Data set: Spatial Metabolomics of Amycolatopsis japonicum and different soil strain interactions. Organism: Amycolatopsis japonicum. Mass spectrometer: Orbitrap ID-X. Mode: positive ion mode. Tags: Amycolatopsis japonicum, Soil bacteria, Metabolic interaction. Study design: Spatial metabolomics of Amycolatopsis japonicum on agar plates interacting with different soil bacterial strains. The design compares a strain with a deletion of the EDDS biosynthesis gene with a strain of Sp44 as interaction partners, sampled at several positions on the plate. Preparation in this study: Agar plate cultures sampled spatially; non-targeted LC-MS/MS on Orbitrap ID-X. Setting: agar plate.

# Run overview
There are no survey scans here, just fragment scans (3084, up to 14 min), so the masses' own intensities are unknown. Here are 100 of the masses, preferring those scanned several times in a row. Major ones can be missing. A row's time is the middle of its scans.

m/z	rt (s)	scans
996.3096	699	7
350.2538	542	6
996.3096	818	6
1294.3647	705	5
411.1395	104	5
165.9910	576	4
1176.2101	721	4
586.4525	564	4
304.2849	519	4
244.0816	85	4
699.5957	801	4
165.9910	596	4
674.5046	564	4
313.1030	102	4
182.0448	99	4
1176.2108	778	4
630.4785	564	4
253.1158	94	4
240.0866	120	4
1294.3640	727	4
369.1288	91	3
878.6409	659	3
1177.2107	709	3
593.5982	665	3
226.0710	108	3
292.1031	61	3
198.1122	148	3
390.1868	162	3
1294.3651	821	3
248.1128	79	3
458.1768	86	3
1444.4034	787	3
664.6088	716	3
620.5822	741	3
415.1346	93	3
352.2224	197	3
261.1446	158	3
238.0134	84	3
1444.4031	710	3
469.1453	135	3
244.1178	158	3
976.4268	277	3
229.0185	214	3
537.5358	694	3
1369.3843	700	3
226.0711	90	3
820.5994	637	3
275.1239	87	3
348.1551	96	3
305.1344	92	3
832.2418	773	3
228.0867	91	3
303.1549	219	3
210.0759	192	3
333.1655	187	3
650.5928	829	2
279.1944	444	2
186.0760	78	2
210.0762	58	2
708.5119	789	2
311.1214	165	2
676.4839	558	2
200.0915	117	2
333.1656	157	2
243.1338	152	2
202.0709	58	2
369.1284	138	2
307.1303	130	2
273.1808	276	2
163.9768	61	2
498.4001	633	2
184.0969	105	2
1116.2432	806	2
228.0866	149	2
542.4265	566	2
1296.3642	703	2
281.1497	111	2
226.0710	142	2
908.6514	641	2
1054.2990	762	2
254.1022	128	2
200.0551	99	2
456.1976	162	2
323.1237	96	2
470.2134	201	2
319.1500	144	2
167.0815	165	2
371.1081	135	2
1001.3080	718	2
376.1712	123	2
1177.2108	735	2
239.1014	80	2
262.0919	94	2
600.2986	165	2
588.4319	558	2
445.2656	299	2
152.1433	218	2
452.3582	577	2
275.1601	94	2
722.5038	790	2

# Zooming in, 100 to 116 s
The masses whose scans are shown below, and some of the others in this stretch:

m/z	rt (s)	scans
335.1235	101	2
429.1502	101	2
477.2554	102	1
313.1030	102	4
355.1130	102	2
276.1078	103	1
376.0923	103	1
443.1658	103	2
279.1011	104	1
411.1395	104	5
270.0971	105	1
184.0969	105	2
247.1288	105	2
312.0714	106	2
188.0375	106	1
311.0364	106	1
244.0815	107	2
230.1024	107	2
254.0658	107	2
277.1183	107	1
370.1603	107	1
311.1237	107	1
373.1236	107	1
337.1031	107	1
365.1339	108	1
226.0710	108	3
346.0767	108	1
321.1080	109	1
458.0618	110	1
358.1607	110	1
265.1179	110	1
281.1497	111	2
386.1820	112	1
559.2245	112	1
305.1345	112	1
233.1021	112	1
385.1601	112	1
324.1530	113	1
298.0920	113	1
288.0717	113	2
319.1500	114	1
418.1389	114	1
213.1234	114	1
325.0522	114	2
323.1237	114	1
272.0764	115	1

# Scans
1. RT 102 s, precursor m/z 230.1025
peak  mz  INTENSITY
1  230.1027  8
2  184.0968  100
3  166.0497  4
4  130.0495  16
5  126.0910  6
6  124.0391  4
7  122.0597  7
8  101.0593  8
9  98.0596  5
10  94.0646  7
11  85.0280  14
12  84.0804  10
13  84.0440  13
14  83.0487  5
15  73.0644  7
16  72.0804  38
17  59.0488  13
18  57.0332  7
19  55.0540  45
The ion is C10H16NO5+. Estimated probability 1.00. Class: Carboxylic acids and derivatives.
Fragment ions: m/z 230.1027 C10H16NO5+ (precursor); m/z 184.0968 C9H14NO3+ (loss of CH2O2); m/z 166.0497 C8H8NO3+; m/z 130.0495 C5H8NO3+; m/z 126.0910 C7H12NO+; m/z 124.0391 C6H6NO2+; m/z 122.0597 C7H8NO+; m/z 101.0593 C5H9O2+; m/z 98.0596 C5H8NO+; m/z 94.0646 C6H8N+; m/z 85.0280 C4H5O2+; m/z 84.0804 C5H10N+; m/z 84.0440 C4H6NO+; m/z 83.0487 C5H7O+; m/z 73.0644 C4H9O+; m/z 72.0804 C4H10N+; m/z 59.0488 C3H7O+; m/z 57.0332 C3H5O+; m/z 55.0540 C4H7+

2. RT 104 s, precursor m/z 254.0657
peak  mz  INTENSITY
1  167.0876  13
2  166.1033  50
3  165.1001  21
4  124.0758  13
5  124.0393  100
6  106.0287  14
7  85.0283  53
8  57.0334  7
C11H12NO6+; most likely C11H11NO6 as [M+H]+. No structure assigned. Estimated probability 0.74.
Fragment ions: m/z 124.0758 C7H10NO+; m/z 124.0393 C6H6NO2+; m/z 106.0287 C6H4NO+; m/z 85.0283 C4H5O2+; m/z 57.0334 C3H5O+
Chance of each structure for C11H11NO6 [M+H]+: 12% COC(=O)C=CC(=O)OCC1=CC(=O)NC(=O)C1; 3% COC(=O)C=CC(=O)OCCN1C(=O)C=CC1=O (in silico); 3% 1-O-methyl 4-O-(pyridine-3-carbonyl) 2-hydroxybutanedioate, COC(=O)C(O)CC(=O)OC(=O)c1cccnc1; 82% something else

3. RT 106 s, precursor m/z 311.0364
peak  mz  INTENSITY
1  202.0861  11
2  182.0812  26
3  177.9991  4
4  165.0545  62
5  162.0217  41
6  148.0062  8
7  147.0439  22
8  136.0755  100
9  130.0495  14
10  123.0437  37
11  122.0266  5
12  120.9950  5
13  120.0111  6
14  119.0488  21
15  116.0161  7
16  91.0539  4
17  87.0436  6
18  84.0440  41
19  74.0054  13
Candidate ion formulas, none certain: C9H15N2O6S2+ 0.80. The first would be C9H14N2O6S2 as [M+H]+. Under C9H15N2O6S2+: fragments: 177.9991 C5H8NO2S2+, 165.0545 C9H9O3+, 162.0217 C5H8NO3S+, 148.0062 C4H6NO3S+, 147.0439 C9H7O2+, 136.0755 C8H10NO+, 130.0495 C5H8NO3+, 123.0437 C7H7O2+, 122.0266 C3H8NO2S+, 120.9950 C3H5O3S+, 120.0111 C3H6NO2S+, 119.0488 C8H7O+, 116.0161 C4H6NOS+, 91.0539 C7H7+, 87.0436 C4H7O2+, 84.0440 C4H6NO+, 74.0054 C2H4NS+.

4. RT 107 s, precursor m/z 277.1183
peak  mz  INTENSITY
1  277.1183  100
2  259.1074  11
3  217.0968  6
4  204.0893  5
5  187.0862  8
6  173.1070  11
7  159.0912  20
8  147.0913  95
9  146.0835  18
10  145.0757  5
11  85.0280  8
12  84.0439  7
C14H17N2O4+; most likely C14H16N2O4 as [M+H]+. No structure assigned. Estimated probability 0.85. Class: Carboxylic acids and derivatives.
Fragment ions: m/z 277.1183 C14H17N2O4+ (precursor); m/z 259.1074 C14H15N2O3+ (loss of H2O); m/z 217.0968 C12H13N2O2+ (loss of C2H4O2); m/z 187.0862 C11H11N2O+ (loss of C3H6O3); m/z 173.1070 C11H13N2+; m/z 159.0912 C10H11N2+; m/z 147.0913 C9H11N2+; m/z 146.0835 C9H10N2+•; m/z 145.0757 C9H9N2+; m/z 85.0280 C4H5O2+; m/z 84.0439 C4H6NO+
Chance of each structure for C14H16N2O4 [M+H]+: 15% Cc1cc2ncn(C(CCC(=O)O)C(=O)O)c2cc1C (in silico); 85% something else

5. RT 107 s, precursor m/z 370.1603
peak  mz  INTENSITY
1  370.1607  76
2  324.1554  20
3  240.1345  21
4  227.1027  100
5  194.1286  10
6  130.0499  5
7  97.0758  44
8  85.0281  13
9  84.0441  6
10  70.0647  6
Ion formula probably C16H24N3O7+. Estimated probability 0.81. Class: Carboxylic acids and derivatives.
Fragment ions: m/z 370.1607 C16H24N3O7+ (precursor); m/z 324.1554 C15H22N3O5+ (loss of CH2O2); m/z 240.1345 C11H18N3O3+; m/z 227.1027 C10H15N2O4+; m/z 194.1286 C10H16N3O+; m/z 130.0499 C5H8NO3+; m/z 97.0758 C5H9N2+; m/z 85.0281 C4H5O2+; m/z 84.0441 C4H6NO+; m/z 70.0647 C4H8N+

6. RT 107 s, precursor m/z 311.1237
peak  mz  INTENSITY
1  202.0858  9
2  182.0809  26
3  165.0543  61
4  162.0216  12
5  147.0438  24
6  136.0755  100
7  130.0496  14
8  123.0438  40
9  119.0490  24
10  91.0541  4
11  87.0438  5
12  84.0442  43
Level 2: Glutamyltyrosine | C14H18N2O6 | [M+H]+ | NC(CCC(O)=NC(Cc1ccc(O)cc1)C(=O)O)C(=O)O. Class: Carboxylic acids and derivatives.
Fragment ions: m/z 202.0858 C12H12NO2+; m/z 182.0809 C9H12NO3+; m/z 165.0543 C9H9O3+ (piece *C(Cc1ccc(O)cc1)C(=O)O); m/z 147.0438 C9H7O2+; m/z 136.0755 C8H10NO+ tyrosine immonium; m/z 130.0496 C5H8NO3+; m/z 123.0438 C7H7O2+; m/z 119.0490 C8H7O+; m/z 91.0541 C7H7+ benzyl/tropylium; m/z 84.0442 C4H6NO+

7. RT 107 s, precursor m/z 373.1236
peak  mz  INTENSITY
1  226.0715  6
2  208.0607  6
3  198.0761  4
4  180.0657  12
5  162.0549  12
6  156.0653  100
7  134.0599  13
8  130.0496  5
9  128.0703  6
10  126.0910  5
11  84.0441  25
C15H21N2O9+; most likely C15H20N2O9 as [M+H]+. No structure assigned. Estimated probability 0.76.
Fragment ions: m/z 226.0715 C10H12NO5+; m/z 208.0607 C10H10NO4+; m/z 198.0761 C9H12NO4+; m/z 180.0657 C9H10NO3+; m/z 162.0549 C9H8NO2+; m/z 156.0653 C7H10NO3+; m/z 134.0599 C8H8NO+; m/z 130.0496 C5H8NO3+; m/z 128.0703 C6H10NO2+; m/z 126.0910 C7H12NO+; m/z 84.0441 C4H6NO+

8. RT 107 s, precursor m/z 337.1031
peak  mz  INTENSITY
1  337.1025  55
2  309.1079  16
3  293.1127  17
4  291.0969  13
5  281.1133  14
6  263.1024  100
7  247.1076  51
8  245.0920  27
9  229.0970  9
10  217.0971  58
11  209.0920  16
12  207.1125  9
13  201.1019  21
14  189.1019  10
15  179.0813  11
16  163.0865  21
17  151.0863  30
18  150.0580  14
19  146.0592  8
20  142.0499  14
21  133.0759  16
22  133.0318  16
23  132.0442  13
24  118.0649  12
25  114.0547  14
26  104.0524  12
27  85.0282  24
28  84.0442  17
Ion formula probably C15H17N2O7+. Estimated probability 0.79.
Fragment ions: m/z 337.1025 C15H17N2O7+ (precursor); m/z 309.1079 C14H17N2O6+ (loss of CO); m/z 293.1127 C14H17N2O5+ (loss of CO2); m/z 291.0969 C14H15N2O5+ (loss of CH2O2); m/z 281.1133 C13H17N2O5+ (loss of C2O2); m/z 263.1024 C13H15N2O4+ (loss of C2H2O3); m/z 247.1076 C13H15N2O3+ (loss of C2H2O4); m/z 245.0920 C13H13N2O3+ (loss of C2H4O4); m/z 229.0970 C13H13N2O2+; m/z 217.0971 C12H13N2O2+; m/z 209.0920 C10H13N2O3+; m/z 207.1125 C11H15N2O2+; m/z 201.1019 C12H13N2O+; m/z 189.1019 C11H13N2O+; m/z 179.0813 C9H11N2O2+; m/z 163.0865 C9H11N2O+; m/z 151.0863 C8H11N2O+; m/z 146.0592 C9H8NO+; m/z 142.0499 C6H8NO3+; m/z 133.0759 C8H9N2+; m/z 132.0442 C8H6NO+; m/z 118.0649 C8H8N+; m/z 114.0547 C5H8NO2+; m/z 85.0282 C4H5O2+; m/z 84.0442 C4H6NO+

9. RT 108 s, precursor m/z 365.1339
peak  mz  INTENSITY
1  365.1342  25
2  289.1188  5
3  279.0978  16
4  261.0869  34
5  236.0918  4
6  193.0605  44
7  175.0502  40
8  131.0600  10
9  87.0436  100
Candidate ion formulas, none certain: C17H21N2O7+ 0.45. Fragments with one fitting formula: 131.0600 C8H7N2+, 87.0436 C4H7O2+.

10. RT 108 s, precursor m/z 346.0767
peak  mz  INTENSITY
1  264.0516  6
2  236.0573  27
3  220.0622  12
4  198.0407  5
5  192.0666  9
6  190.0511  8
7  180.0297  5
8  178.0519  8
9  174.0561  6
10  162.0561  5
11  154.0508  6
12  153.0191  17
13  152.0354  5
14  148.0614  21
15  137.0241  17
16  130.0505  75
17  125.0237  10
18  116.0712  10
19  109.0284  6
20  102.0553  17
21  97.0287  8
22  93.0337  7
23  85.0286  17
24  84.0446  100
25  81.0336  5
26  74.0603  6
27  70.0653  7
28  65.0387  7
Fragments with one fitting formula: 148.0614 C6H6N5+, 125.0237 C6H5O3+, 109.0284 C6H5O2+, 102.0553 C4H8NO2+, 97.0287 C5H5O2+, 93.0337 C6H5O+, 85.0286 C4H5O2+, 84.0446 C4H6NO+, 81.0336 C5H5O+, 74.0603 C3H8NO+, 70.0653 C4H8N+, 65.0387 C5H5+. Often a marker: 84.0446 (glutamate or glutamine fragment); isomers are possible.

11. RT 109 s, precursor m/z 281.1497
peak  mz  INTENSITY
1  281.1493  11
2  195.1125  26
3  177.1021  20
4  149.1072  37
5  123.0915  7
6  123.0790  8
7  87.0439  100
[M+H]+ of C14H20N2O4; probably Val-Tyr, CC(C)C(N)C(=O)NC(Cc1ccc(O)cc1)C(=O)O or a near isomer. Estimated probability 0.72. Class: Carboxylic acids and derivatives. A better scan would help confirm this.
Fragment ions: m/z 281.1493 C14H21N2O4+ (precursor); m/z 195.1125 C10H15N2O2+ (loss of C4H6O2); m/z 177.1021 C10H13N2O+; m/z 149.1072 C9H13N2+; m/z 123.0915 C7H11N2+; m/z 87.0439 C4H7O2+
Chance of each structure for C14H20N2O4 [M+H]+: 46% Val-Tyr, CC(C)C(N)C(=O)NC(Cc1ccc(O)cc1)C(=O)O; 3% CCCC(N)C(=O)NC(Cc1ccc(O)cc1)C(=O)O; 51% something else

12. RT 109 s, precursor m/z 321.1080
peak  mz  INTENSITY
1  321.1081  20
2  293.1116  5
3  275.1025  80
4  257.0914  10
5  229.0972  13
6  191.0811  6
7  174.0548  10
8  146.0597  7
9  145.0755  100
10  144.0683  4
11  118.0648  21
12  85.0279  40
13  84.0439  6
C15H17N2O6+; most likely C15H16N2O6 as [M+H]+. No structure assigned. Estimated probability 0.92. Class: Carboxylic acids and derivatives.
Fragment ions: m/z 321.1081 C15H17N2O6+ (precursor); m/z 275.1025 C14H15N2O4+ (loss of CH2O2); m/z 257.0914 C14H13N2O3+ (loss of CH2O2 + H2O); m/z 229.0972 C13H13N2O2+ (loss of C2H4O4); m/z 191.0811 C10H11N2O2+; m/z 174.0548 C10H8NO2+; m/z 146.0597 C9H8NO+; m/z 145.0755 C9H9N2+; m/z 118.0648 C8H8N+; m/z 85.0279 C4H5O2+; m/z 84.0439 C4H6NO+
Chance of each structure for C15H16N2O6 [M+H]+: 11% N#Cc1ccccc1CC(NC(CCC(=O)O)C(=O)O)C(=O)O (in silico); 9% N#Cc1ccc(CC(NC(CCC(=O)O)C(=O)O)C(=O)O)cc1 (in silico); 80% something else

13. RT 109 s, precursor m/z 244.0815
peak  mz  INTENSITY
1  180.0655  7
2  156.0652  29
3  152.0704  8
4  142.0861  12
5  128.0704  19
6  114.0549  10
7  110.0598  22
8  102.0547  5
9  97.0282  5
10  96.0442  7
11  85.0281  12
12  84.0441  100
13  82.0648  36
The ion is C10H14NO6+. Estimated probability 0.99. Class: Carboxylic acids and derivatives.
Fragment ions: m/z 180.0655 C9H10NO3+ (loss of CH2O2 + H2O); m/z 156.0652 C7H10NO3+ (loss of C3H4O3); m/z 152.0704 C8H10NO2+ (loss of C2H4O4); m/z 142.0861 C7H12NO2+; m/z 128.0704 C6H10NO2+; m/z 114.0549 C5H8NO2+; m/z 110.0598 C6H8NO+; m/z 102.0547 C4H8NO2+; m/z 97.0282 C5H5O2+; m/z 96.0442 C5H6NO+; m/z 85.0281 C4H5O2+; m/z 84.0441 C4H6NO+; m/z 82.0648 C5H8N+
Chance of each structure for C10H13NO6 [M+H]+: 11% 2-(2,6-dioxopiperidin-1-yl)pentanedioic acid, O=C(O)CCC(C(=O)O)N1C(=O)CCCC1=O; 89% something else

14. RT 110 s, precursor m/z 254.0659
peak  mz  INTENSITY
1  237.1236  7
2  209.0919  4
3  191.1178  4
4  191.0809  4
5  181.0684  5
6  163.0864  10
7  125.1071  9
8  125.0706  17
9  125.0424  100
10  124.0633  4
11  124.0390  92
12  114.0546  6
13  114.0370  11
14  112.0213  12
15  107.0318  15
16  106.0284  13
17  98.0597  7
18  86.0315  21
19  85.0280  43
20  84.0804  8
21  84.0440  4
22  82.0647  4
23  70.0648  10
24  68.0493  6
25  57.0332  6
Ion formula probably C11H12NO6+. Much of the strong signal is not assigned to this ion.

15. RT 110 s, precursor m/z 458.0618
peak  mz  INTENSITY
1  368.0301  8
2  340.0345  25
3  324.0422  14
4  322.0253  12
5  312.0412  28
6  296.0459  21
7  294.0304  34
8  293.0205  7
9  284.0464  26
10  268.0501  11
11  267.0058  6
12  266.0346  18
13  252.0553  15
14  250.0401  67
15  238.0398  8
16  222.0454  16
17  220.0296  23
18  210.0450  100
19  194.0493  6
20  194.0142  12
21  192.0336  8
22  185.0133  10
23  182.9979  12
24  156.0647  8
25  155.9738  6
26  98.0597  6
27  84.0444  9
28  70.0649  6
Fragments with one fitting formula: 98.0597 C5H8NO+, 84.0444 C4H6NO+, 70.0649 C4H8N+.

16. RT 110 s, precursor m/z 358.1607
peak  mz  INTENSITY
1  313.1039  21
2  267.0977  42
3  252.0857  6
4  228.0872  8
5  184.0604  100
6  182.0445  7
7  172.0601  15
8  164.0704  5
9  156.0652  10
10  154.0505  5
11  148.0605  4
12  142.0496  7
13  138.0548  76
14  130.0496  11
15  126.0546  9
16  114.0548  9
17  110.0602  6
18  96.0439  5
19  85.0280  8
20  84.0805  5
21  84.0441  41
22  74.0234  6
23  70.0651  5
The ion is C15H24N3O7+. Estimated probability 0.94. Class: Carboxylic acids and derivatives.
Fragment ions: m/z 267.0977 C12H15N2O5+ (loss of C3H9NO2); m/z 252.0857 C12H14NO5+; m/z 228.0872 C10H14NO5+; m/z 184.0604 C8H10NO4+; m/z 182.0445 C8H8NO4+; m/z 172.0601 C7H10NO4+; m/z 164.0704 C9H10NO2+; m/z 156.0652 C7H10NO3+; m/z 154.0505 C7H8NO3+; m/z 148.0605 C5H10NO4+; m/z 142.0496 C6H8NO3+; m/z 138.0548 C7H8NO2+; m/z 130.0496 C5H8NO3+; m/z 126.0546 C6H8NO2+; m/z 114.0548 C5H8NO2+; m/z 110.0602 C6H8NO+; m/z 96.0439 C5H6NO+; m/z 85.0280 C4H5O2+; m/z 84.0805 C5H10N+; m/z 84.0441 C4H6NO+; m/z 74.0234 C2H4NO2+; m/z 70.0651 C4H8N+

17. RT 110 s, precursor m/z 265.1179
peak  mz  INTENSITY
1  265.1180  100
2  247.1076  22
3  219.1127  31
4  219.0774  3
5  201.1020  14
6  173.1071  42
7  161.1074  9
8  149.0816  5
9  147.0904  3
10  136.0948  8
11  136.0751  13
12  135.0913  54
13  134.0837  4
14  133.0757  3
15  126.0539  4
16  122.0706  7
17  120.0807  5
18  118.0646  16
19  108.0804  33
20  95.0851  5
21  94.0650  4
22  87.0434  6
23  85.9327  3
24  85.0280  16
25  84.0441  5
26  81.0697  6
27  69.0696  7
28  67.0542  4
The ion is C13H17N2O4+. Estimated probability 0.91.
Fragment ions: m/z 265.1180 C13H17N2O4+ (precursor); m/z 247.1076 C13H15N2O3+ (loss of H2O); m/z 219.1127 C12H15N2O2+ (loss of CH2O2); m/z 201.1020 C12H13N2O+ (loss of CH2O2 + H2O); m/z 173.1071 C11H13N2+ (loss of C2H4O4); m/z 161.1074 C10H13N2+; m/z 136.0751 C8H10NO+; m/z 135.0913 C8H11N2+; m/z 133.0757 C8H9N2+; m/z 126.0539 C6H8NO2+; m/z 120.0807 C8H10N+; m/z 118.0646 C8H8N+; m/z 108.0804 C7H10N+; m/z 95.0851 C7H11+; m/z 94.0650 C6H8N+; m/z 87.0434 C4H7O2+; m/z 85.0280 C4H5O2+; m/z 84.0441 C4H6NO+; m/z 81.0697 C6H9+; m/z 69.0696 C5H9+; m/z 67.0542 C5H7+

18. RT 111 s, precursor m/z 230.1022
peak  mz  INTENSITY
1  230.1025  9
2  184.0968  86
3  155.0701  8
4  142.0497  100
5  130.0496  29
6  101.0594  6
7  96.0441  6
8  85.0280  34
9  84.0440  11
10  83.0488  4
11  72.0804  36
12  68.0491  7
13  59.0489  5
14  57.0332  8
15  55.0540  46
The ion is C10H16NO5+. May be an in-source fragment. Estimated probability 1.00.
Fragment ions: m/z 230.1025 C10H16NO5+ (precursor); m/z 184.0968 C9H14NO3+ (loss of CH2O2); m/z 155.0701 C8H11O3+ (loss of C2H5NO2); m/z 142.0497 C6H8NO3+ (loss of C4H8O2); m/z 130.0496 C5H8NO3+; m/z 101.0594 C5H9O2+; m/z 96.0441 C5H6NO+; m/z 85.0280 C4H5O2+; m/z 84.0440 C4H6NO+; m/z 83.0488 C5H7O+; m/z 72.0804 C4H10N+; m/z 68.0491 C4H6N+; m/z 59.0489 C3H7O+; m/z 57.0332 C3H5O+; m/z 55.0540 C4H7+

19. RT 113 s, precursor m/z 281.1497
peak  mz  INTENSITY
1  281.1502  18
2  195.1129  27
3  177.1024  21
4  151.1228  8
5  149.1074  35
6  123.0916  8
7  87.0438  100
[M+H]+ of C14H20N2O4; probably Val-Tyr, CC(C)C(N)C(=O)NC(Cc1ccc(O)cc1)C(=O)O or a near isomer. Estimated probability 0.73. Class: Carboxylic acids and derivatives. A better scan would help confirm this.
Fragment ions: m/z 281.1502 C14H21N2O4+ (precursor); m/z 195.1129 C10H15N2O2+ (loss of C4H6O2); m/z 177.1024 C10H13N2O+; m/z 151.1228 C9H15N2+; m/z 149.1074 C9H13N2+; m/z 123.0916 C7H11N2+; m/z 87.0438 C4H7O2+
Chance of each structure for C14H20N2O4 [M+H]+: 46% Val-Tyr, CC(C)C(N)C(=O)NC(Cc1ccc(O)cc1)C(=O)O; 3% CCCC(N)C(=O)NC(Cc1ccc(O)cc1)C(=O)O; 51% something else

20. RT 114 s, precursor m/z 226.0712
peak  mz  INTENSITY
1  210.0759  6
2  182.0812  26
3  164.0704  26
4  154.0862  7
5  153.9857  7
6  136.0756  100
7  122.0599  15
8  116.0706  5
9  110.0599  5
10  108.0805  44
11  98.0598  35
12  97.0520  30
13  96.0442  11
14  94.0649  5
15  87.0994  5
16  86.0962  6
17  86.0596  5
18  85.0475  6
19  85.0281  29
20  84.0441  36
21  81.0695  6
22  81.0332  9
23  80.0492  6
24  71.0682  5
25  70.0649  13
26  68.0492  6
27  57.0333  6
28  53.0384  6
Ion formula probably C10H12NO5+. Estimated probability 0.81.
Fragment ions: m/z 182.0812 C9H12NO3+ (loss of CO2); m/z 164.0704 C9H10NO2+ (loss of CH2O3); m/z 154.0862 C8H12NO2+ (loss of C2O3); m/z 136.0756 C8H10NO+ (loss of C2H2O4); m/z 122.0599 C7H8NO+; m/z 110.0599 C6H8NO+; m/z 108.0805 C7H10N+; m/z 98.0598 C5H8NO+; m/z 96.0442 C5H6NO+; m/z 94.0649 C6H8N+; m/z 86.0596 C4H8NO+; m/z 85.0281 C4H5O2+; m/z 84.0441 C4H6NO+; m/z 81.0695 C6H9+; m/z 81.0332 C5H5O+; m/z 80.0492 C5H6N+; m/z 70.0649 C4H8N+; m/z 68.0492 C4H6N+; m/z 57.0333 C3H5O+; m/z 53.0384 C4H5+

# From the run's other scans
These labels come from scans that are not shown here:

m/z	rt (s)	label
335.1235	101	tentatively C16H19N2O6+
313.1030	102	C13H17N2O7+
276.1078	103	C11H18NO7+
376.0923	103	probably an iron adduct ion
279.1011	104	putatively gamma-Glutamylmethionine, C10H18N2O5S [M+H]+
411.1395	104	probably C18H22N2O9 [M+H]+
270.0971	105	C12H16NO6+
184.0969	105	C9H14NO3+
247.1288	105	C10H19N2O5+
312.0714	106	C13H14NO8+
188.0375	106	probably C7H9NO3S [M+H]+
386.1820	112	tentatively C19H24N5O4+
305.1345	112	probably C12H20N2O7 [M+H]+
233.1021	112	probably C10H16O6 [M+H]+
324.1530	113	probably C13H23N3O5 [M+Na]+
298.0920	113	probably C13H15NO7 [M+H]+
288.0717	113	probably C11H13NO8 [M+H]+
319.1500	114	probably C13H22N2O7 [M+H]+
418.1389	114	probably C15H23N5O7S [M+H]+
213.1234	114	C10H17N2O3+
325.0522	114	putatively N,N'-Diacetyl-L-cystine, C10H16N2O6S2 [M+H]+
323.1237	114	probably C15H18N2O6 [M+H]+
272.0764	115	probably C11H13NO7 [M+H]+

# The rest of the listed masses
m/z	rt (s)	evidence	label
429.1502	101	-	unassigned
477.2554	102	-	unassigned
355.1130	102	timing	probably [M+H-H2O]+ of the molecule that gives 373.1236 (C15H20N2O9)
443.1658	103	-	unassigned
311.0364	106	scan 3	unassigned
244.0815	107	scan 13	C10H14NO6+
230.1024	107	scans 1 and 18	C10H16NO5+
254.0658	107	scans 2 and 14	probably C11H11NO6 [M+H]+
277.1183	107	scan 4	probably C14H16N2O4 [M+H]+
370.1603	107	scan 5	tentatively C16H24N3O7+
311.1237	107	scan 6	putatively Glutamyltyrosine, C14H18N2O6 [M+H]+
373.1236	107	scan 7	probably C15H20N2O9 [M+H]+
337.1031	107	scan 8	tentatively C15H17N2O7+
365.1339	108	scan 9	unassigned
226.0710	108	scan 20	tentatively C10H12NO5+
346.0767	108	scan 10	unassigned
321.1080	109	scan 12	probably C15H16N2O6 [M+H]+
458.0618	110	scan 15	unassigned
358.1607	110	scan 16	C15H24N3O7+
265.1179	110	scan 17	C13H17N2O4+
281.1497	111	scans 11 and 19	likely Val-Tyr or an isomer, C14H20N2O4 [M+H]+
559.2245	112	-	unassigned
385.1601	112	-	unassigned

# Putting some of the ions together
- At 107 s, 2 masses probably come from one molecule, C15H20N2O9: 373.1236 [M+H]+ and 355.1130 [M+H-H2O]+.